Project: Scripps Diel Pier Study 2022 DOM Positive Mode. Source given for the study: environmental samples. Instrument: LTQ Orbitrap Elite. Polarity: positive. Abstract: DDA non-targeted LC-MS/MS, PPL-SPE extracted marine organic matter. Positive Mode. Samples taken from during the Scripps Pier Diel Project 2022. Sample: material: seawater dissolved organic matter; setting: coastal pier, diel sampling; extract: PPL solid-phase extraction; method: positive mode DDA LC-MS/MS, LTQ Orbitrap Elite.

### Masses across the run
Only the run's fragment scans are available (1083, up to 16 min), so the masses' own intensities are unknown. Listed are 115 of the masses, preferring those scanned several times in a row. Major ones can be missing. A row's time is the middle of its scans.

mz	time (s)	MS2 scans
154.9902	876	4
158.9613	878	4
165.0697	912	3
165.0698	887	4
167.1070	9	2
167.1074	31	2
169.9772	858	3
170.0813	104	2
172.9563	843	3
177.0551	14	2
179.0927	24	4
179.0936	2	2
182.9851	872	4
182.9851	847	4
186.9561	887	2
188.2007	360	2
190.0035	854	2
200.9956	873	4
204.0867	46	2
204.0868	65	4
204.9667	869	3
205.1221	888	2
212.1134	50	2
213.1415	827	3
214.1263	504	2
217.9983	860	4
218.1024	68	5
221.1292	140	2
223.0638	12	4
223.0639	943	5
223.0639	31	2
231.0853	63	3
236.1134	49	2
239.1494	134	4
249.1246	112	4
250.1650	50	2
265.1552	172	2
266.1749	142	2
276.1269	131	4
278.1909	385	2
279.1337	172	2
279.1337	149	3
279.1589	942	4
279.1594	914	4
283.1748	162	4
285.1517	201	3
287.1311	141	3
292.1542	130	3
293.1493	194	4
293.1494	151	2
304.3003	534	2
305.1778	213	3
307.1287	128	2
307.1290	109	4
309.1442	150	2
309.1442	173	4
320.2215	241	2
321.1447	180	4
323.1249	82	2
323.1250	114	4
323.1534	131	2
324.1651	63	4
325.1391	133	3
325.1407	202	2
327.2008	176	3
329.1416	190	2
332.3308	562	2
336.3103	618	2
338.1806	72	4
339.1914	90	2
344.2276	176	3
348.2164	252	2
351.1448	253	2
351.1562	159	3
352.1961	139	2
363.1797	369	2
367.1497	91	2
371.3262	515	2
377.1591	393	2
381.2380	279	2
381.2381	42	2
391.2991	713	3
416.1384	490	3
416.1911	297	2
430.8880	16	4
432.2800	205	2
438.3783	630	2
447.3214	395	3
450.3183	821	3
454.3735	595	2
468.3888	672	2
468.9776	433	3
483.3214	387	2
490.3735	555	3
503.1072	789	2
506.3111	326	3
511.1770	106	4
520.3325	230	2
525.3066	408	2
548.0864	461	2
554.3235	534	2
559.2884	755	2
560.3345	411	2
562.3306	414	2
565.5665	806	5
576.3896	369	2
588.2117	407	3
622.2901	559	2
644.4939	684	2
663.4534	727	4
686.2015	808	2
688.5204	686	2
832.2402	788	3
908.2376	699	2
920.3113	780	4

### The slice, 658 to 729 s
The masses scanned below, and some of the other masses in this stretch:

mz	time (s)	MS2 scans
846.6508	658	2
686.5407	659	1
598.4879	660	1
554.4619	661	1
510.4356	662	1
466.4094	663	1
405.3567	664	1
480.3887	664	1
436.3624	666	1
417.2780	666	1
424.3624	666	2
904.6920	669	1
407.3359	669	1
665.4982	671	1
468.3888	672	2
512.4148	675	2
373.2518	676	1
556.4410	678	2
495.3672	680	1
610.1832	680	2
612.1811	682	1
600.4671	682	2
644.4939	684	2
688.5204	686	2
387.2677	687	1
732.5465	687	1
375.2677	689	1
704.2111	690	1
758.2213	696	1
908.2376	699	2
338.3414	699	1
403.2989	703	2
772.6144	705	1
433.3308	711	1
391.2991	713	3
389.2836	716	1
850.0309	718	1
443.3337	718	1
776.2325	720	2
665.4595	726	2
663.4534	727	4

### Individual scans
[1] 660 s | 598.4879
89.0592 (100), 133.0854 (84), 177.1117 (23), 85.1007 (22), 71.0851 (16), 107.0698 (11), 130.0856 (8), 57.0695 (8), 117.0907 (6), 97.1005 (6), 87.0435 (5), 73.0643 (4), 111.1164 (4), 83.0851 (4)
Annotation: Ion formula C31H68NO9+; adduct and structure open. (p = 1.00). Likely class: Organooxygen compounds.
Assigned peaks: 117.0907 = C6H13O2+; 107.0698 = C4H11O3+; 97.1005 = C7H13+; 87.0435 = C4H7O2+; 85.1007 = C6H13+; 73.0643 = C4H9O+; 71.0851 = C5H11+; 57.0695 = C4H9+

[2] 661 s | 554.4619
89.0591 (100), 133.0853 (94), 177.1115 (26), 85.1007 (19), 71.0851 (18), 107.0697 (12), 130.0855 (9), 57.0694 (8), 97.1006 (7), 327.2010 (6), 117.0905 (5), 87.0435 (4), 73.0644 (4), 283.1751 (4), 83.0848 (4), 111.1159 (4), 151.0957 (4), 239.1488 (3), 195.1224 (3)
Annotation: Ion formula C29H64NO8+; adduct and structure open. (p = 1.00). Likely class: Organooxygen compounds.
Assigned peaks: 327.2010 = C14H31O8+; 283.1751 = C12H27O7+; 117.0905 = C6H13O2+; 107.0697 = C4H11O3+; 97.1006 = C7H13+; 87.0435 = C4H7O2+; 85.1007 = C6H13+; 83.0848 = C6H11+; 73.0644 = C4H9O+; 71.0851 = C5H11+; 57.0694 = C4H9+

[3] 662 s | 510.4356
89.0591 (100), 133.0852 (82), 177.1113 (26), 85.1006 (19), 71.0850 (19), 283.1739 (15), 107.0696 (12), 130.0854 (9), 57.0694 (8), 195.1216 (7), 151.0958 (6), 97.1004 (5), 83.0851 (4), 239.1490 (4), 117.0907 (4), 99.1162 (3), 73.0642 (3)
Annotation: C27H60NO7+; most likely C27H56O7 as [M+NH4]+. No structure assigned. (p = 0.97). Likely class: Organooxygen compounds.
Assigned peaks: 283.1739 = C12H27O7+; 195.1216 = C8H19O5+; 151.0958 = C6H15O4+; 107.0696 = C4H11O3+; 97.1004 = C7H13+; 85.1006 = C6H13+; 83.0851 = C6H11+; 71.0850 = C5H11+; 57.0694 = C4H9+
Candidates for C27H56O7 [M+NH4]+, with the chance of each: CCCCCCCCCCCCCCCOCCOCCOCCOCCOCCOCCO (0.50); none of these (0.50)

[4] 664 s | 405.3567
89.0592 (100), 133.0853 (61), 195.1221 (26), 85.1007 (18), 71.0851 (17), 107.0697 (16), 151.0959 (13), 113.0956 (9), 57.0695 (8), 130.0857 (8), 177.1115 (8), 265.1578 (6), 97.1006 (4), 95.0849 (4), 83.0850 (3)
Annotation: C23H49O5+; most likely C23H48O5 as [M+H]+. No structure assigned. (p = 0.98). Likely class: Organooxygen compounds.
Assigned peaks: 195.1221 = C8H19O5+; 151.0959 = C6H15O4+; 113.0956 = C7H13O+; 107.0697 = C4H11O3+; 97.1006 = C7H13+; 95.0849 = C7H11+; 85.1007 = C6H13+; 71.0851 = C5H11+; 57.0695 = C4H9+

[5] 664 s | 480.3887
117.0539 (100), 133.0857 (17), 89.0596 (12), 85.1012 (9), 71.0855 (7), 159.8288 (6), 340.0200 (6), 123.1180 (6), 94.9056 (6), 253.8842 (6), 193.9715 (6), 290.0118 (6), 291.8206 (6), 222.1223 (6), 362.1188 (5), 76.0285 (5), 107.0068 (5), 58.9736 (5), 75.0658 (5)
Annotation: Tentative formulas, best first: C25H54NO7+, score 0.56. If right, neutral C25H50O7, [M+NH4]+. If C25H54NO7+: fragment formulas: 117.0539 C5H9O3+, 85.1012 C6H13+, 71.0855 C5H11+. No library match.

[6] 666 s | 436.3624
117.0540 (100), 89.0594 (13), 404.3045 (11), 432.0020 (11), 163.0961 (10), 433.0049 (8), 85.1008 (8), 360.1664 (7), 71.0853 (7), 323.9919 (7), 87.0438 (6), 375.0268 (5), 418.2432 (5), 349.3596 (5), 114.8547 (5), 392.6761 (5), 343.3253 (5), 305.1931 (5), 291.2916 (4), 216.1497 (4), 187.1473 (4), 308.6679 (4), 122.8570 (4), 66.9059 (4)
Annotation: Low-mass fragments fit 117.0540 C5H9O3+, 89.0594 C4H9O2+, 87.0438 C4H7O2+, 85.1008 C6H13+, 71.0853 C5H11+. Tentative formulas, best first: C23H50NO6+, score 0.26. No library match.

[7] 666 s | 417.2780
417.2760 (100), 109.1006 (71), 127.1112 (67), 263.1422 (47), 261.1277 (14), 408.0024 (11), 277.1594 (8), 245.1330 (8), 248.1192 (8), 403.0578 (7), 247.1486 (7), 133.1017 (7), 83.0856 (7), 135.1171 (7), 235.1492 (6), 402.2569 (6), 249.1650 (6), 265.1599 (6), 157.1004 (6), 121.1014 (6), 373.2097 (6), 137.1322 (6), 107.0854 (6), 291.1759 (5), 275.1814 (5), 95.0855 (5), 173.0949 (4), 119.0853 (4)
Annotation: Low-mass fragments fit 157.1004 C12H13+, 137.1322 C10H17+, 127.1112 C8H15O+, 121.1014 C9H13+, 119.0853 C9H11+, 109.1006 C8H13+, 107.0854 C8H11+, 95.0855 C7H11+, 83.0856 C6H11+. No confident formula. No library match.

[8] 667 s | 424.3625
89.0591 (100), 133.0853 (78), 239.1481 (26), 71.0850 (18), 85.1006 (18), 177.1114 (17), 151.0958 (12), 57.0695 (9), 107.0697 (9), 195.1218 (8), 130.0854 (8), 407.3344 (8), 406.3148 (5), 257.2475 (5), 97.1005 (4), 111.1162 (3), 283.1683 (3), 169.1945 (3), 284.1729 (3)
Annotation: Likely Laureth-5, CCCCCCCCCCCCOCCOCCOCCOCCOCCO or a close isomer (C22H46O6, [M+NH4]+). (p = 0.71). Likely class: Organooxygen compounds.
Assigned peaks: 407.3344 = C22H47O6+; 239.1481 = C10H23O6+; 195.1218 = C8H19O5+; 151.0958 = C6H15O4+; 107.0697 = C4H11O3+; 97.1005 = C7H13+; 85.1006 = C6H13+; 71.0850 = C5H11+; 57.0695 = C4H9+

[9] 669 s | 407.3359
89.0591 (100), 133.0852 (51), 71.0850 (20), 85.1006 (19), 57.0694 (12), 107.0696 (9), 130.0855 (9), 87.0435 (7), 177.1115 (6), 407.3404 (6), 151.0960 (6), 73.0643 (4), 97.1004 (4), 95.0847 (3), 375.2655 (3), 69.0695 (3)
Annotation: Comes out with scan 8, and together they fit one molecule, C22H46O6, as [M+NH4]+ there and [M+H]+ here. Formula C22H46O6, ion [M+H]+. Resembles Laureth-5 (CCCCCCCCCCCCOCCOCCOCCOCCOCCO) but not peak for peak; possibly an isomer. Chain, branch and double-bond positions are not determined. Compound class: Organooxygen compounds.
Assigned peaks: 151.0960 = C6H15O4+; 97.1004 = C7H13+; 87.0435 = C4H7O2+; 85.1006 = C6H13+; 73.0643 = C4H9O+; 71.0850 = C5H11+; 69.0695 = C5H9+; 57.0694 = C4H9+

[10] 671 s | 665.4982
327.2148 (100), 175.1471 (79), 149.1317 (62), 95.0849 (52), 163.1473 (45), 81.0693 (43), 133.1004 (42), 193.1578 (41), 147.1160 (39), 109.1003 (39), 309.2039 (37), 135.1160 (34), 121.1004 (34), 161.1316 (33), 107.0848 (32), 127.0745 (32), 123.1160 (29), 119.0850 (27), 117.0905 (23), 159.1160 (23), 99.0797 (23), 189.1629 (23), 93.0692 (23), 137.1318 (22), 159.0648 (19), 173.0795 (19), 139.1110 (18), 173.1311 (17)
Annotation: Ion formula probably C39H69O8+. (p = 0.53).
Assigned peaks: 327.2148 = C18H31O5+; 309.2039 = C18H29O4+; 193.1578 = C13H21O+; 189.1629 = C14H21+; 175.1471 = C13H19+; 173.1311 = C13H17+; 173.0795 = C8H13O4+; 163.1473 = C12H19+; 161.1316 = C12H17+; 159.1160 = C12H15+; 159.0648 = C7H11O4+; 149.1317 = C11H17+; 147.1160 = C11H15+; 139.1110 = C9H15O+; 137.1318 = C10H17+; 135.1160 = C10H15+; 133.1004 = C10H13+; 127.0745 = C7H11O2+; 123.1160 = C9H15+; 121.1004 = C9H13+; 119.0850 = C9H11+; 117.0905 = C6H13O2+; 109.1003 = C8H13+; 107.0848 = C8H11+; 99.0797 = C6H11O+; 95.0849 = C7H11+; 93.0692 = C7H9+; 81.0693 = C6H9+

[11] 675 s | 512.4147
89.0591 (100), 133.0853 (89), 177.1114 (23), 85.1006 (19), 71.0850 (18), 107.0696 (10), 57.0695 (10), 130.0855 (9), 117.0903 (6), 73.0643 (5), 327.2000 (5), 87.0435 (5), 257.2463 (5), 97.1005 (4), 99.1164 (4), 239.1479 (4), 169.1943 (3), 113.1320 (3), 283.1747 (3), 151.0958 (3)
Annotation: Ion formula C26H58NO8+; adduct and structure open. (p = 0.99). Likely class: Organooxygen compounds.
Assigned peaks: 327.2000 = C14H31O8+; 257.2463 = C16H33O2+; 177.1114 = C8H17O4+; 133.0853 = C6H13O3+; 117.0903 = C6H13O2+; 107.0696 = C4H11O3+; 97.1005 = C7H13+; 89.0591 = C4H9O2+; 87.0435 = C4H7O2+; 85.1006 = C6H13+; 73.0643 = C4H9O+; 71.0850 = C5H11+; 57.0695 = C4H9+

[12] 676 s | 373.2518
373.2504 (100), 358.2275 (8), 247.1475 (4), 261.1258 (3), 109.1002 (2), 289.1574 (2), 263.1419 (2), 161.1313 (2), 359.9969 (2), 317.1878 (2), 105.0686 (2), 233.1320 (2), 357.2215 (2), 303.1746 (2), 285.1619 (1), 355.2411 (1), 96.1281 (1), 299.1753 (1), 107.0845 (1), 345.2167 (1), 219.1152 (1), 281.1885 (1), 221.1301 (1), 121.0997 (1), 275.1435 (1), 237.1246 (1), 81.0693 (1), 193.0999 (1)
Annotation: Ion formula probably C27H33O+. (p = 0.60).
Assigned peaks: 373.2504 = C27H33O+ (precursor); 358.2275 = C26H30O+•; 355.2411 = C27H31+; 317.1878 = C23H25O+; 289.1574 = C21H21O+; 285.1619 = C22H21+; 281.1885 = C20H25O+; 263.1419 = C19H19O+; 261.1258 = C19H17O+; 247.1475 = C19H19+; 233.1320 = C18H17+; 219.1152 = C17H15+; 193.0999 = C15H13+; 161.1313 = C12H17+; 121.0997 = C9H13+; 109.1002 = C8H13+; 107.0845 = C8H11+; 105.0686 = C8H9+; 81.0693 = C6H9+

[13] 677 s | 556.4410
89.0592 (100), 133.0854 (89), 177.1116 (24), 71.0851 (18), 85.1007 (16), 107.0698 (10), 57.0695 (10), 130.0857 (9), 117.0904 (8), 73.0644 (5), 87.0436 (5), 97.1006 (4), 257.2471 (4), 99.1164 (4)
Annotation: Ion formula C28H62NO9+; adduct and structure open. (p = 1.00). Likely class: Organooxygen compounds.
Assigned peaks: 177.1116 = C8H17O4+; 133.0854 = C6H13O3+; 117.0904 = C6H13O2+; 107.0698 = C4H11O3+; 97.1006 = C7H13+; 89.0592 = C4H9O2+; 87.0436 = C4H7O2+; 85.1007 = C6H13+; 73.0644 = C4H9O+; 71.0851 = C5H11+; 57.0695 = C4H9+

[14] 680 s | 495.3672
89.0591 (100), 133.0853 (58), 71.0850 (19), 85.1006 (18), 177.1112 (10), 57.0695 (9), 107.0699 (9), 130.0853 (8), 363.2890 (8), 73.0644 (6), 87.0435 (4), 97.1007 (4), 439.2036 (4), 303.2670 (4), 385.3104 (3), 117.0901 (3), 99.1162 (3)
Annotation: C29H51O6+; most likely C29H50O6 as [M+H]+. No structure assigned. A better scan would help confirm this. (p = 0.88).
Assigned peaks: 363.2890 = C23H39O3+; 107.0699 = C4H11O3+; 97.1007 = C7H13+; 87.0435 = C4H7O2+; 85.1006 = C6H13+; 73.0644 = C4H9O+; 71.0850 = C5H11+; 57.0695 = C4H9+

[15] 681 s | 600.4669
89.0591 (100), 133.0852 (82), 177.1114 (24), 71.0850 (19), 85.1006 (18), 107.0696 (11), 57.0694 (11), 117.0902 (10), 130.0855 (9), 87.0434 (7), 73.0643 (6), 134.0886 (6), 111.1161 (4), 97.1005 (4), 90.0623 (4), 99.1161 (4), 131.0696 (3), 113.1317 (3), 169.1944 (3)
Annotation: Ion formula C30H66NO10+; adduct and structure open. (p = 1.00). Likely class: Organooxygen compounds.
Assigned peaks: 177.1114 = C8H17O4+; 133.0852 = C6H13O3+; 117.0902 = C6H13O2+; 111.1161 = C8H15+; 107.0696 = C4H11O3+; 97.1005 = C7H13+; 89.0591 = C4H9O2+; 87.0434 = C4H7O2+; 85.1006 = C6H13+; 73.0643 = C4H9O+; 71.0850 = C5H11+; 57.0694 = C4H9+

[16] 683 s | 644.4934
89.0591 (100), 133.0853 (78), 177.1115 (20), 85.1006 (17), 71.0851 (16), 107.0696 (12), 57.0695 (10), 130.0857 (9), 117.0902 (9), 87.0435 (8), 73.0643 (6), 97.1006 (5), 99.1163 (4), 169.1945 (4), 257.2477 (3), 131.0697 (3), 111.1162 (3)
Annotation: C32H70NO11+; most likely C32H66O11 as [M+NH4]+. No structure assigned. (p = 0.98). Likely class: Organooxygen compounds.
Assigned peaks: 177.1115 = C8H17O4+; 133.0853 = C6H13O3+; 117.0902 = C6H13O2+; 107.0696 = C4H11O3+; 97.1006 = C7H13+; 89.0591 = C4H9O2+; 87.0435 = C4H7O2+; 85.1006 = C6H13+; 73.0643 = C4H9O+; 71.0851 = C5H11+; 57.0695 = C4H9+
Candidates for C32H66O11 [M+NH4]+, with the chance of each: CCCCCCCCCCCCOCCOCCOCCOCCOCCOCCOCCOCCOCCOCCO (0.53); none of these (0.47)

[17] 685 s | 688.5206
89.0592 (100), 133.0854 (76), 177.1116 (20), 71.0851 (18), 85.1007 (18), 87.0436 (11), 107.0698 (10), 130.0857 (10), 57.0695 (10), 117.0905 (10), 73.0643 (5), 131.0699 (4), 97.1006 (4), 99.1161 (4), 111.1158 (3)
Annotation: C34H74NO12+; most likely C34H70O12 as [M+NH4]+. No structure assigned. (p = 0.95). Likely class: Organooxygen compounds.
Assigned peaks: 177.1116 = C8H17O4+; 133.0854 = C6H13O3+; 131.0699 = C6H11O3+; 117.0905 = C6H13O2+; 107.0698 = C4H11O3+; 89.0592 = C4H9O2+; 87.0436 = C4H7O2+; 85.1007 = C6H13+; 73.0643 = C4H9O+; 71.0851 = C5H11+; 57.0695 = C4H9+

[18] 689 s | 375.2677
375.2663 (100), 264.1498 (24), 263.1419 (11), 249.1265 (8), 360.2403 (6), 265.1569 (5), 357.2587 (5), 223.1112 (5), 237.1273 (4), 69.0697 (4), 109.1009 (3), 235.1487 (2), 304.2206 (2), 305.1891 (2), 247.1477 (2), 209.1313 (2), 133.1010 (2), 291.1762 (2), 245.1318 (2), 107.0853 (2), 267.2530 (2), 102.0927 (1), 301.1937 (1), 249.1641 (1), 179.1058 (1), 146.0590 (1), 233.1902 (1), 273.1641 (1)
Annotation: Ion formula probably C27H35O+. (p = 0.65).
Assigned peaks: 375.2663 = C27H35O+ (precursor); 305.1891 = C22H25O+; 301.1937 = C23H25+; 265.1569 = C19H21O+; 264.1498 = C19H20O+•; 263.1419 = C19H19O+; 249.1265 = C18H17O+; 247.1477 = C19H19+; 245.1318 = C19H17+; 237.1273 = C17H17O+; 223.1112 = C16H15O+; 209.1313 = C16H17+; 133.1010 = C10H13+; 109.1009 = C8H13+; 107.0853 = C8H11+; 69.0697 = C5H9+

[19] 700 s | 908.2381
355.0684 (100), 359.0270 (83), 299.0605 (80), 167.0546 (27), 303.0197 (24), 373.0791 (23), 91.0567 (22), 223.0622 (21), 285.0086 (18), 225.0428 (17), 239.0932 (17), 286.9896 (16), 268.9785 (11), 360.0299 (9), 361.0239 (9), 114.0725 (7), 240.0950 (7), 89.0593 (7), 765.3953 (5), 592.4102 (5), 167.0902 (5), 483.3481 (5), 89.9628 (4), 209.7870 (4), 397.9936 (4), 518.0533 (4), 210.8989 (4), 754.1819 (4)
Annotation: Likely siloxane background ion. (p = 0.95)

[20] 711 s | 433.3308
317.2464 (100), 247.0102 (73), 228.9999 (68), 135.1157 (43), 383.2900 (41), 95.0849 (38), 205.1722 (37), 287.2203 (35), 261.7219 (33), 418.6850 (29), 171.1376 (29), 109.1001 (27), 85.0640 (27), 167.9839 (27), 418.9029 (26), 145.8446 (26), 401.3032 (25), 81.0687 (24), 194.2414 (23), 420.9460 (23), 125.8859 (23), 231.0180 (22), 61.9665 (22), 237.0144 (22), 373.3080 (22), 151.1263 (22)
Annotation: Ion formula C27H45O4+; adduct and structure open.

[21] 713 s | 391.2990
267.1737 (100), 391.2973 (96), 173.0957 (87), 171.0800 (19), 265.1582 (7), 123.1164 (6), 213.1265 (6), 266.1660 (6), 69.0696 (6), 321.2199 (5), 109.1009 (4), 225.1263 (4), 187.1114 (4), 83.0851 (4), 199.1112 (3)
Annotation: Ion formula probably C28H39O+. (p = 0.81).
Assigned peaks: 391.2973 = C28H39O+ (precursor); 321.2199 = C23H29O+; 267.1737 = C19H23O+; 265.1582 = C19H21O+; 213.1265 = C15H17O+; 173.0957 = C12H13O+; 171.0800 = C12H11O+; 123.1164 = C9H15+; 109.1009 = C8H13+; 69.0696 = C5H9+

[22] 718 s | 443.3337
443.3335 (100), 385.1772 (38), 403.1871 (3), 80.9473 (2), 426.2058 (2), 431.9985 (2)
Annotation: Ion formula probably C23H48NaO6+. This ion alone may not settle the call.

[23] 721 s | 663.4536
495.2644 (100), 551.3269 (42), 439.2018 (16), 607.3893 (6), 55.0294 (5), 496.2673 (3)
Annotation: Neutral formula C42H63O4P ([M+H]+); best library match Tris(2,4-di-tert-butylphenyl)phosphate, SMILES CC(C)(C)c1ccc(OP(=O)(Oc2ccc(C(C)(C)C)cc2C(C)(C)C)Oc2ccc(C(C)(C)C)cc2C(C)(C)C)c(C(C)(C)C)c1. Class: Organic acids and derivatives / Organic phosphoric acids and derivatives.
Assigned peaks: 607.3893 = C38H56O4P+; 551.3269 = C34H48O4P+; 495.2644 = C30H40O4P+; 439.2018 = C26H32O4P+

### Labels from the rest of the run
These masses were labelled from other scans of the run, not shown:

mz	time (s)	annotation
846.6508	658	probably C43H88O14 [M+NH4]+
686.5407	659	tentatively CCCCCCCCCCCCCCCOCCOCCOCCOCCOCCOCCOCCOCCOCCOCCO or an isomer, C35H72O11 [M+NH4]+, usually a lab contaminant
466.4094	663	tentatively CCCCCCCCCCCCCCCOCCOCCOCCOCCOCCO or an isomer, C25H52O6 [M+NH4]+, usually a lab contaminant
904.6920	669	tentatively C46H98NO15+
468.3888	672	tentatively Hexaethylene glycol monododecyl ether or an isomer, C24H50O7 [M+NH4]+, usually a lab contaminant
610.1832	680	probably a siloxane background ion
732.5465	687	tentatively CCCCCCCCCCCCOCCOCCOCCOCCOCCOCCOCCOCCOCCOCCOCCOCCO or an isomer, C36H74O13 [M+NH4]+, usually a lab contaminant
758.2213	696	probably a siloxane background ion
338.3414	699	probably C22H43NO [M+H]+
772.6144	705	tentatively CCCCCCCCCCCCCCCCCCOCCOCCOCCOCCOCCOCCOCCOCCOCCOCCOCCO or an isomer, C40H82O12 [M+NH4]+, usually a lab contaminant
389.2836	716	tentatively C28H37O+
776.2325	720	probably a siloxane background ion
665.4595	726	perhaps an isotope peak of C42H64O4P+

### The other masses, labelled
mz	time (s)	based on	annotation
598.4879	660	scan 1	C31H68NO9+
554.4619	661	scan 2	C29H64NO8+
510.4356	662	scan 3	probably C27H56O7 [M+NH4]+
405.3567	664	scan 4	probably C23H48O5 [M+H]+
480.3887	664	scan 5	unassigned
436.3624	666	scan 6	unassigned
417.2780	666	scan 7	unassigned
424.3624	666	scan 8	likely Laureth-5 or an isomer, C22H46O6 [M+NH4]+, usually a lab contaminant
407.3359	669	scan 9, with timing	probably [M+H]+ of the molecule that gives 424.3624 (likely Laureth-5 or an isomer), usually a lab contaminant
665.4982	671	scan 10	tentatively C39H69O8+
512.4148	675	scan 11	C26H58NO8+, in a PEG-type series, so probably a contaminant
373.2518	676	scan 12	tentatively C27H33O+
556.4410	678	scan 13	C28H62NO9+, in a PEG-type series, so probably a contaminant
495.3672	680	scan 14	probably C29H50O6 [M+H]+
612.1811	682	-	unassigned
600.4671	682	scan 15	C30H66NO10+, in a PEG-type series, so probably a contaminant
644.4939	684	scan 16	probably C32H66O11 [M+NH4]+, in a PEG-type series, so probably a contaminant
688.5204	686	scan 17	probably C34H70O12 [M+NH4]+, in a PEG-type series, so probably a contaminant
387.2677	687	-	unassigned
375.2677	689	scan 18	tentatively C27H35O+
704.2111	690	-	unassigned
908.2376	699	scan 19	probably a siloxane background ion
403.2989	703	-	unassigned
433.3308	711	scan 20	probably C27H45O4+
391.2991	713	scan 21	tentatively C28H39O+
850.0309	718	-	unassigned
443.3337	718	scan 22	tentatively C23H48NaO6+
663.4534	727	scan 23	putatively Tris(2,4-di-tert-butylphenyl)phosphate, C42H63O4P [M+H]+, usually a lab contaminant

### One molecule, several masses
- At 666 s, 2 masses probably come from one molecule, likely Laureth-5 or an isomer (C22H46O6), usually a lab contaminant: 424.3624 [M+NH4]+ and 407.3359 [M+H]+.